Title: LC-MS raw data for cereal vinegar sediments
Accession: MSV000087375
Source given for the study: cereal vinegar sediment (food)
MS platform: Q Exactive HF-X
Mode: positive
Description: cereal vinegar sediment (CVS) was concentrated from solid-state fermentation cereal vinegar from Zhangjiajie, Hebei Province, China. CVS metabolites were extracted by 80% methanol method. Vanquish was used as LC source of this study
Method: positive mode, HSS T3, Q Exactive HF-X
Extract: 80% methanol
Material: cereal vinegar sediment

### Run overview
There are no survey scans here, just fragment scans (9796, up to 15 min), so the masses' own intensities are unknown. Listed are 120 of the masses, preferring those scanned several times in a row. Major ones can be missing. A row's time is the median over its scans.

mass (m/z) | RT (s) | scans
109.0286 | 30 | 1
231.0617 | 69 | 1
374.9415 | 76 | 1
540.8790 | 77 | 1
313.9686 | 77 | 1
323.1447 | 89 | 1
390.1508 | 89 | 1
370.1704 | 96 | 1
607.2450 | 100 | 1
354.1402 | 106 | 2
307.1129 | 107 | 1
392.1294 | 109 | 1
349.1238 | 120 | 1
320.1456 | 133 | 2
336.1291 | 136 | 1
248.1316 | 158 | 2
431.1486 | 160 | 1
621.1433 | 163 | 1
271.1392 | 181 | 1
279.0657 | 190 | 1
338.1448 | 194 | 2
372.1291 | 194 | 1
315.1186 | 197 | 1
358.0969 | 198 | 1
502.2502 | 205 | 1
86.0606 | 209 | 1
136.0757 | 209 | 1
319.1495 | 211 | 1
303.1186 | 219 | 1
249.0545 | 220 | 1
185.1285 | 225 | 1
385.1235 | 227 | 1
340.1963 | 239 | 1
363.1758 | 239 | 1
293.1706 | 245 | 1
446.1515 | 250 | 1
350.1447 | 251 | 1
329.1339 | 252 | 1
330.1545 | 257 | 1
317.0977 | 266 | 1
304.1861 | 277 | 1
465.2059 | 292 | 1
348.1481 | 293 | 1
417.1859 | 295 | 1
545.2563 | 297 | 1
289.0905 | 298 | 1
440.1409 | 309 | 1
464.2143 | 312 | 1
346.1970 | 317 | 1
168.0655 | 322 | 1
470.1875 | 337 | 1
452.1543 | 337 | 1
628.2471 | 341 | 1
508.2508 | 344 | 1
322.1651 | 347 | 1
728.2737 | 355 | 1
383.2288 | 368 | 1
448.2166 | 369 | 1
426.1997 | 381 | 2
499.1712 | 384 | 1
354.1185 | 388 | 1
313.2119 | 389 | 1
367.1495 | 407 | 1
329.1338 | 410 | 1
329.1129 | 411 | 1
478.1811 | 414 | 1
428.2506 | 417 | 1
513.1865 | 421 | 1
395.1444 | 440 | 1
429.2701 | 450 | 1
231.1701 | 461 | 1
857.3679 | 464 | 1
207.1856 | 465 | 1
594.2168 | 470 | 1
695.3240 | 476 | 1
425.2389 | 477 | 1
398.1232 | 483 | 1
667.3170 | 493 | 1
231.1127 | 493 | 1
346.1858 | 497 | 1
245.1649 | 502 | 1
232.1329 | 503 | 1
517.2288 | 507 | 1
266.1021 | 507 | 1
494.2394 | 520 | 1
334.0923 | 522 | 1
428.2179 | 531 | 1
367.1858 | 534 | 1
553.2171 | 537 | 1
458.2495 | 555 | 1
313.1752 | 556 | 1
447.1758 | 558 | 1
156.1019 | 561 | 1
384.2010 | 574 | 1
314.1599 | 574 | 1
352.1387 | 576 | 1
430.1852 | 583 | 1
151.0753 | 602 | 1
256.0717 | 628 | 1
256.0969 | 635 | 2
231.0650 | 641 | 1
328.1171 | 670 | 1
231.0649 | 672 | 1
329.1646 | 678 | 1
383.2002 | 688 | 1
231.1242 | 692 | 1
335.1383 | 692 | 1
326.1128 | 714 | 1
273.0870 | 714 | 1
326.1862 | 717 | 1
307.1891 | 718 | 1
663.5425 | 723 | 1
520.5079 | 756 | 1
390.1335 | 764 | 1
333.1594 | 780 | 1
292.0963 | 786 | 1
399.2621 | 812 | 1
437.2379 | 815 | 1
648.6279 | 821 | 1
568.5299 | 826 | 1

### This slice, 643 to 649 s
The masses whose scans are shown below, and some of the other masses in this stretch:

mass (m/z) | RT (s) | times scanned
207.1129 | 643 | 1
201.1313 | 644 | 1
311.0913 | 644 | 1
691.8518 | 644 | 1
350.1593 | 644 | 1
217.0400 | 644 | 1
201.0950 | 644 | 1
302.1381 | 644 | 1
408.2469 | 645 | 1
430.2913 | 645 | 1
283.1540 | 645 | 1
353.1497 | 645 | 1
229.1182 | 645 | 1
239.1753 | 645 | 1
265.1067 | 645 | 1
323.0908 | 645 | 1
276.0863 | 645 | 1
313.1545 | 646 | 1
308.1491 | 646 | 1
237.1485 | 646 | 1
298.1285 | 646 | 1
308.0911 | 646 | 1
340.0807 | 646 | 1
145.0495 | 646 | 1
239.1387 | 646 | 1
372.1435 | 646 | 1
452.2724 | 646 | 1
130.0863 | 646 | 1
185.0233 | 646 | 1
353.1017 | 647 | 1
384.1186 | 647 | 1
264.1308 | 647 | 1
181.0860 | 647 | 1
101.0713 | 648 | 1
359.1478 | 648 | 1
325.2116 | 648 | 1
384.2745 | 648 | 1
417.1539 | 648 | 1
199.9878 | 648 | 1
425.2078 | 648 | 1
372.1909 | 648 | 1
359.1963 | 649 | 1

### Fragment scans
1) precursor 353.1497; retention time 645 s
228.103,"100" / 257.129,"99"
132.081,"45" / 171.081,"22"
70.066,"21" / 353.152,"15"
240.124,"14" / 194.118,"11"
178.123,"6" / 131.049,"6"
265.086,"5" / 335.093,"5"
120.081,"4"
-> C20H21N2O4+; most likely C20H20N2O4 as [M+H]+. No structure assigned. (p = 0.95).
Peaks:
- 70.066 C4H8N+
- 120.081 C8H10N+
- 131.049 C9H7O+
- 132.081 C9H10N+
- 171.081 C12H11O+
- 178.123 C11H16NO+
- 194.118 C11H16NO2+
- 228.103 C14H14NO2+
- 257.129 C15H17N2O2+
- 265.086 C17H13O3+
- 353.152 C20H21N2O4+ (precursor)

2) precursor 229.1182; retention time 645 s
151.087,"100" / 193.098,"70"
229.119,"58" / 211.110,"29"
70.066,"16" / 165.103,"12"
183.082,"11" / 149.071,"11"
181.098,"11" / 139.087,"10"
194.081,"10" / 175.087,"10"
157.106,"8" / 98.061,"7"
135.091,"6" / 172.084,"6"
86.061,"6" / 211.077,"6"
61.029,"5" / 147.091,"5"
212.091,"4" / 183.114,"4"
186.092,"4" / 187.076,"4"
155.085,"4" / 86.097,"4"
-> C10H17N2O4+; most likely C10H16N2O4 as [M+H]+. No structure assigned. (p = 0.98).
Peaks:
- 61.029 C2H5O2+
- 70.066 C4H8N+
- 86.061 C4H8NO+
- 86.097 C5H12N+
- 98.061 C5H8NO+
- 135.091 C8H11N2+
- 139.087 C7H11N2O+
- 147.091 C9H11N2+
- 149.071 C8H9N2O+
- 151.087 C8H11N2O+
- 165.103 C9H13N2O+
- 175.087 C10H11N2O+
- 181.098 C9H13N2O2+
- 183.114 C9H15N2O2+
- 193.098 C10H13N2O2+
- 229.119 C10H17N2O4+ (precursor)

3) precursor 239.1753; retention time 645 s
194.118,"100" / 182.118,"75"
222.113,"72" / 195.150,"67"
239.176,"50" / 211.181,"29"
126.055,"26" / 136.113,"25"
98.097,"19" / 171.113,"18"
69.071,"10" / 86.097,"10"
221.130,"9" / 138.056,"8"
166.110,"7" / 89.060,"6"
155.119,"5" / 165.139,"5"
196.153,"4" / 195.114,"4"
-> Tentative composition C13H23N2O2+. This spectrum alone may not be enough to confirm it. (p = 0.65).
Peaks:
- 69.071 C5H9+
- 86.097 C5H12N+
- 98.097 C6H12N+
- 126.055 C6H8NO2+
- 136.113 C9H14N+
- 138.056 C7H8NO2+
- 155.119 C8H15N2O+
- 165.139 C10H17N2+
- 171.113 C8H15N2O2+
- 182.118 C10H16NO2+
- 194.118 C11H16NO2+
- 195.114 C10H15N2O2+
- 195.150 C11H19N2O+
- 211.181 C12H23N2O+
- 239.176 C13H23N2O2+ (precursor)
Structure candidates for C13H22N2O2 [M+H]+, most likely first:
- 1-[(2-oxoazepan-1-yl)methyl]azepan-2-one, O=C1CCCCCN1CN1CCCCCC1=O: 0.13
- not listed: 0.87

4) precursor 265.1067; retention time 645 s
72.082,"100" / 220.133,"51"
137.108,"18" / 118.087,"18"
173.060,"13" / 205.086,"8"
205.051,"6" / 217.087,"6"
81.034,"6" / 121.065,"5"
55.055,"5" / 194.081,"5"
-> Composition C14H17O5+; not identified further. This scan alone may not settle the call. Some main peaks are unassigned, so the spectrum may be mixed.

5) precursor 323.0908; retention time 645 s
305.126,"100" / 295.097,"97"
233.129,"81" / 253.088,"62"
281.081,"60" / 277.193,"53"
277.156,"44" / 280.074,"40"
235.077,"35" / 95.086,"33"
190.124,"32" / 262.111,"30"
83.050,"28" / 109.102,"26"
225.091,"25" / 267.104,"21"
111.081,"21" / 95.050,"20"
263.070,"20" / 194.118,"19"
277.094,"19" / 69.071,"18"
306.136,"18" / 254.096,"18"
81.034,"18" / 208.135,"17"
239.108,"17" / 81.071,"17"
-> Neutral losses: CO to 295.097, C2H2O to 281.081, C2H4O2 to 263.070. Low-mass fragments fit 111.081 C7H11O+, 109.102 C8H13+, 95.086 C7H11+, 95.050 C6H7O+, 83.050 C5H7O+, 81.071 C6H9+, 81.034 C5H5O+, 69.071 C5H9+.

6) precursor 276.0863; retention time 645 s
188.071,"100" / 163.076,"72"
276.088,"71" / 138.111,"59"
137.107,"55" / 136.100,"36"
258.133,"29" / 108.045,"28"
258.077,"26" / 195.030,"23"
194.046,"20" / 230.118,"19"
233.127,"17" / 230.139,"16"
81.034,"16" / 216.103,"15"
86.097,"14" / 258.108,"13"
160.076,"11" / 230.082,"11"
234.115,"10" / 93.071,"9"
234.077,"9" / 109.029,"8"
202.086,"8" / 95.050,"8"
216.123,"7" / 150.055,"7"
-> Tentative composition C14H14NO5+. (p = 0.66).
Peaks:
- 81.034 C5H5O+
- 93.071 C7H9+
- 95.050 C6H7O+
- 108.045 C6H6NO+
- 109.029 C6H5O2+
- 150.055 C8H8NO2+
- 160.076 C10H10NO+
- 163.076 C10H11O2+
- 188.071 C11H10NO2+
- 194.046 C9H8NO4+
- 195.030 C9H7O5+
- 230.082 C13H12NO3+
- 234.077 C12H12NO4+
- 258.077 C14H12NO4+
- 276.088 C14H14NO5+ (precursor)
Structure candidates for C14H13NO5 [M+H]+, most likely first:
- 5-[3-(furan-2-yl)propanoylamino]-2-hydroxybenzoic acid, O=C(CCc1ccco1)Nc1ccc(O)c(C(=O)O)c1: 0.10
- not listed: 0.90

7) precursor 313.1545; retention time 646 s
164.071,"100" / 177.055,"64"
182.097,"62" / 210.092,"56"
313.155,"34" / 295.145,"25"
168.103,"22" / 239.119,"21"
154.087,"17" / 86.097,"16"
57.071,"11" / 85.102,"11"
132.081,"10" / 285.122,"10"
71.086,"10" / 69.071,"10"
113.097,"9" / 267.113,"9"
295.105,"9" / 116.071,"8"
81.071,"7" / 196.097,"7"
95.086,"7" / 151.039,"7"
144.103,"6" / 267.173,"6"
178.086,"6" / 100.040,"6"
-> C18H21N2O3+; most likely C18H20N2O3 as [M+H]+. No structure assigned. (p = 0.83).
Peaks:
- 57.071 C4H9+
- 69.071 C5H9+
- 71.086 C5H11+
- 81.071 C6H9+
- 85.102 C6H13+
- 86.097 C5H12N+
- 95.086 C7H11+
- 100.040 C4H6NO2+
- 113.097 C7H13O+
- 116.071 C5H10NO2+
- 132.081 C9H10N+
- 144.103 C7H14NO2+
- 151.039 C8H7O3+
- 154.087 C8H12NO2+
- 164.071 C9H10NO2+
- 168.103 C9H14NO2+
- 177.055 C10H9O3+
- 182.097 C13H12N+
- 196.097 C10H14NO3+
- 210.092 C14H12NO+
- 239.119 C15H15N2O+
- 295.145 C18H19N2O2+
- 313.155 C18H21N2O3+ (precursor)

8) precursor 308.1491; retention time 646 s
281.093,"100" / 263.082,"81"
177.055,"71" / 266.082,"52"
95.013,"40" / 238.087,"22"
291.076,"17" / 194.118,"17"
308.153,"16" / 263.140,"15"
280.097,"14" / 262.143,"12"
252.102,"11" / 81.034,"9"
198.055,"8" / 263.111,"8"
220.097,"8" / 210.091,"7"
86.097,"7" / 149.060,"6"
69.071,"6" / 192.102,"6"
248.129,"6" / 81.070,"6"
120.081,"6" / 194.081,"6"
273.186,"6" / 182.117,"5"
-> C16H22NO5+; most likely C16H21NO5 as [M+H]+. No structure assigned.

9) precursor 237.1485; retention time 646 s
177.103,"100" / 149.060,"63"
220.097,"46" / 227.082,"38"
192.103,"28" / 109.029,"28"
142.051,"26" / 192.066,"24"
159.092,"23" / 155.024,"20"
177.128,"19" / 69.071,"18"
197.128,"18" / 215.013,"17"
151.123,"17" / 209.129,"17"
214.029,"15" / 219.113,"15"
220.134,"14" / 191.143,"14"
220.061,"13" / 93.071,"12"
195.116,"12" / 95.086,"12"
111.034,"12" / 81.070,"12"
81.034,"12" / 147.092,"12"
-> Neutral losses: C2H4O2 to 177.128. Low-mass fragments fit 109.029 C6H5O2+, 95.086 C7H11+, 93.071 C7H9+, 81.070 C6H9+, 81.034 C5H5O+, 69.071 C5H9+.

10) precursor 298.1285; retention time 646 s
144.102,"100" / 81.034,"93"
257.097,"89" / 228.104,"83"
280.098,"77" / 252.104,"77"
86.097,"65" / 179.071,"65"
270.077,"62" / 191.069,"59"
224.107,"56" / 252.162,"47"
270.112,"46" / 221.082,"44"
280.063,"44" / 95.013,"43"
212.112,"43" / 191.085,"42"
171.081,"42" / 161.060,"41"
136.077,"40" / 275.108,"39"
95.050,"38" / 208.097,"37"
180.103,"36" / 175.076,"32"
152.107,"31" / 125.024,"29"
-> Tentative composition C14H20NO6+. (p = 0.57).
Peaks:
- 81.034 C5H5O+
- 86.097 C5H12N+
- 95.013 C5H3O2+
- 95.050 C6H7O+
- 125.024 C6H5O3+
- 136.077 C8H10NO+
- 144.102 C7H14NO2+
- 152.107 C9H14NO+
- 161.060 C10H9O2+
- 171.081 C12H11O+
- 175.076 C11H11O2+
- 179.071 C10H11O3+
- 180.103 C10H14NO2+
- 208.097 C11H14NO3+
- 221.082 C12H13O4+
- 270.112 C13H18O6+•

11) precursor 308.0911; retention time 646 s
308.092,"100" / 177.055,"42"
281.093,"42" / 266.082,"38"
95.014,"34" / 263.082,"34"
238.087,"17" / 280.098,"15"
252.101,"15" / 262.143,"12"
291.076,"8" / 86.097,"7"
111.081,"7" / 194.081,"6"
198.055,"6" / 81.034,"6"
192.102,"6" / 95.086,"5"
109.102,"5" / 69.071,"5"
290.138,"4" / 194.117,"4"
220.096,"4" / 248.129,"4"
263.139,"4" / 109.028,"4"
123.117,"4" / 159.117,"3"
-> Tentative composition C18H14NO4+. (p = 0.72).
Peaks:
- 81.034 C5H5O+
- 95.014 C5H3O2+
- 109.028 C6H5O2+
- 177.055 C10H9O3+
- 198.055 C12H8NO2+
- 238.087 C15H12NO2+
- 266.082 C16H12NO3+
- 280.098 C17H14NO3+
- 308.092 C18H14NO4+ (precursor)

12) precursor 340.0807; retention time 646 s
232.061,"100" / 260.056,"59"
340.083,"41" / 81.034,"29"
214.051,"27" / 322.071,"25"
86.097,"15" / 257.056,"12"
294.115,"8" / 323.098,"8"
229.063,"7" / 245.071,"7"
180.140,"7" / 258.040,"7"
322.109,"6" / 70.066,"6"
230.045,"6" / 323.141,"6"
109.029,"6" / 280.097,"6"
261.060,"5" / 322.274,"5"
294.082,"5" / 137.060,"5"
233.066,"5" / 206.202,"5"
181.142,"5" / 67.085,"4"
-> Candidate ion formulas, none certain: C10H18N3O8S+ 0.77. Top candidate: [M+H]+ of C10H17N3O8S. If C10H18N3O8S+: assigned ions: 322.071 C10H16N3O7S+, 260.056 C5H14N3O7S+, 258.040 C5H12N3O7S+, 245.071 C7H17O7S+, 232.061 C4H14N3O6S+, 230.045 C4H12N3O6S+, 214.051 C4H12N3O5S+, 137.060 C8H9O2+, 109.029 C6H5O2+, 86.097 C5H12N+, 81.034 C5H5O+, 70.066 C4H8N+. Neutral losses: H2O to 322.071.

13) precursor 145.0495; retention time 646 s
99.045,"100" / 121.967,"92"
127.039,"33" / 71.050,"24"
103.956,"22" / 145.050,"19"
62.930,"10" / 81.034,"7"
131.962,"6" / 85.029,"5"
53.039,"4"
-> Composition C6H9O4+; not identified further. (p = 0.99).
Peaks:
- 53.039 C4H5+
- 71.050 C4H7O+
- 81.034 C5H5O+
- 85.029 C4H5O2+
- 99.045 C5H7O2+
- 127.039 C6H7O3+
- 145.050 C6H9O4+ (precursor)

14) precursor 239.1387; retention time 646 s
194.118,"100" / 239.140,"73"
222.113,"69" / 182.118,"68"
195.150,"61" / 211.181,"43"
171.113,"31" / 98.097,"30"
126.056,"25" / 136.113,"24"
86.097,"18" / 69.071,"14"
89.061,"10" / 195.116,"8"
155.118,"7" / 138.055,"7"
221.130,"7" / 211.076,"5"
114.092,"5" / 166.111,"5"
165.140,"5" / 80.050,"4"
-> C12H19N2O3+; most likely C12H18N2O3 as [M+H]+. No structure assigned. (p = 0.85).
Peaks:
- 69.071 C5H9+
- 80.050 C5H6N+
- 86.097 C5H12N+
- 98.097 C6H12N+
- 114.092 C6H12NO+
- 126.056 C6H8NO2+
- 136.113 C9H14N+
- 138.055 C7H8NO2+
- 155.118 C8H15N2O+
- 165.140 C10H17N2+
- 171.113 C8H15N2O2+
- 182.118 C10H16NO2+
- 194.118 C11H16NO2+
- 195.150 C11H19N2O+
- 221.130 C12H17N2O2+
- 222.113 C12H16NO3+
- 239.140 C12H19N2O3+ (precursor)

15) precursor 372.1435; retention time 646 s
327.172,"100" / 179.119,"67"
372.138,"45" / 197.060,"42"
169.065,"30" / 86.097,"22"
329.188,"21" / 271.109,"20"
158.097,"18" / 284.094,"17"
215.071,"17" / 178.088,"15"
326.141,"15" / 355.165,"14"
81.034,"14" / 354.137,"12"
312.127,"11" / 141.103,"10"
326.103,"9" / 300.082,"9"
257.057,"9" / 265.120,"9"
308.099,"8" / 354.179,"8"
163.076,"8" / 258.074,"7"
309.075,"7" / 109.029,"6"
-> Neutral losses: CH2O2 to 326.141, C8H13NO5 to 169.065. Low-mass fragments fit 158.097 C11H12N+, 141.103 C7H13N2O+, 109.029 C6H5O2+, 86.097 C5H12N+, 81.034 C5H5O+. Commonly read as 86.097 (leucine or isoleucine immonium), though other structures fit.

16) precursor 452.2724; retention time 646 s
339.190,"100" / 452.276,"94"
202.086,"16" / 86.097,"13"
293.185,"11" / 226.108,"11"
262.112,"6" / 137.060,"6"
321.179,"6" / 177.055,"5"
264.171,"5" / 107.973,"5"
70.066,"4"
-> C21H39N3NaO6+; most likely C21H39N3O6 as [M+Na]+. No structure assigned. (p = 0.93).
Peaks:
- 70.066 C4H8N+
- 86.097 C5H12N+
- 137.060 C8H9O2+
- 177.055 C10H9O3+
- 202.086 C12H12NO2+
- 226.108 C11H16NO4+
- 264.171 C14H22N3O2+
- 293.185 C14H26N2NaO3+
- 321.179 C15H26N2NaO4+
- 339.190 C15H28N2NaO5+
- 452.276 C21H39N3NaO6+ (precursor)

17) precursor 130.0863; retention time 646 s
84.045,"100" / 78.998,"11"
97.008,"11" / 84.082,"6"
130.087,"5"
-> Composition C6H12NO2+; not identified further. (p = 1.00).
Peaks:
- 84.045 C4H6NO+
- 84.082 C5H10N+
- 130.087 C6H12NO2+ (precursor)

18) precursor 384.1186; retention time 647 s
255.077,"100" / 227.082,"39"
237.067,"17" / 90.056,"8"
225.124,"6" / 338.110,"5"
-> Formula only (level 4): C19H17N3O6, [M+H]+.
Peaks:
- 90.056 C3H8NO2+
- 227.082 C13H11N2O2+
- 237.067 C14H9N2O2+
- 255.077 C14H11N2O3+

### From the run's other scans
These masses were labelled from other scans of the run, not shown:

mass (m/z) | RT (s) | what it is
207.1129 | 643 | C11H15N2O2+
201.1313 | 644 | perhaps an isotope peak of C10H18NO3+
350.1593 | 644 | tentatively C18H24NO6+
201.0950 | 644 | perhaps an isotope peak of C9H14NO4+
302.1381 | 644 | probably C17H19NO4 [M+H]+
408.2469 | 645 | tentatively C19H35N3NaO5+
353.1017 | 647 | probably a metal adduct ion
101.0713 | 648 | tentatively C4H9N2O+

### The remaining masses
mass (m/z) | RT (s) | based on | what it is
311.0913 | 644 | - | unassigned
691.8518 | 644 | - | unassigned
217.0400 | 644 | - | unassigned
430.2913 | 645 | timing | probably [M+H]+ of the molecule that gives 452.2724 (C21H39N3O6)
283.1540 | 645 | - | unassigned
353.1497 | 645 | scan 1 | probably C20H20N2O4 [M+H]+
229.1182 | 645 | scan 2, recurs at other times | probably C10H16N2O4 [M+H]+ (perhaps background, or a peak's tail)
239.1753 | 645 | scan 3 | tentatively C13H23N2O2+
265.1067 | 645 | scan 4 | probably C14H17O5+ (the spectrum may be mixed)
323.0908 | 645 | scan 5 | unassigned
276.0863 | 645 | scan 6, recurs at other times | tentatively C14H14NO5+ (perhaps background, or a peak's tail)
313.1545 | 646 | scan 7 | probably C18H20N2O3 [M+H]+
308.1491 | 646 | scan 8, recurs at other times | probably C16H21NO5 [M+H]+ (perhaps background, or a peak's tail)
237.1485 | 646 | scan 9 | unassigned
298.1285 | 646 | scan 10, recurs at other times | tentatively C14H20NO6+ (perhaps background, or a peak's tail)
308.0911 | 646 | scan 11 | tentatively C18H14NO4+
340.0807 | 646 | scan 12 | unassigned
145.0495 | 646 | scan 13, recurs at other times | C6H9O4+ (perhaps background, or a peak's tail)
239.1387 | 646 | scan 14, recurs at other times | probably C12H18N2O3 [M+H]+ (perhaps background, or a peak's tail)
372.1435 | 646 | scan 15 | unassigned
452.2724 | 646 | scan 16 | probably C21H39N3O6 [M+Na]+
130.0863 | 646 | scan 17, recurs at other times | C6H12NO2+ (perhaps background, or a peak's tail)
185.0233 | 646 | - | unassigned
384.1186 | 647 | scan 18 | probably C19H17N3O6 [M+H]+
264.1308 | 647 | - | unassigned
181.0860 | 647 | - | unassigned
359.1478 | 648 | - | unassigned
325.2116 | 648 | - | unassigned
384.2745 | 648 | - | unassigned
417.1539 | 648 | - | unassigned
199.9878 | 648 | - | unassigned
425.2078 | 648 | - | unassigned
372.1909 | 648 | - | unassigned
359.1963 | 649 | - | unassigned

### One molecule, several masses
- At 646 s, 2 masses probably come from one molecule, C21H39N3O6: 452.2724 [M+Na]+ and 430.2913 [M+H]+.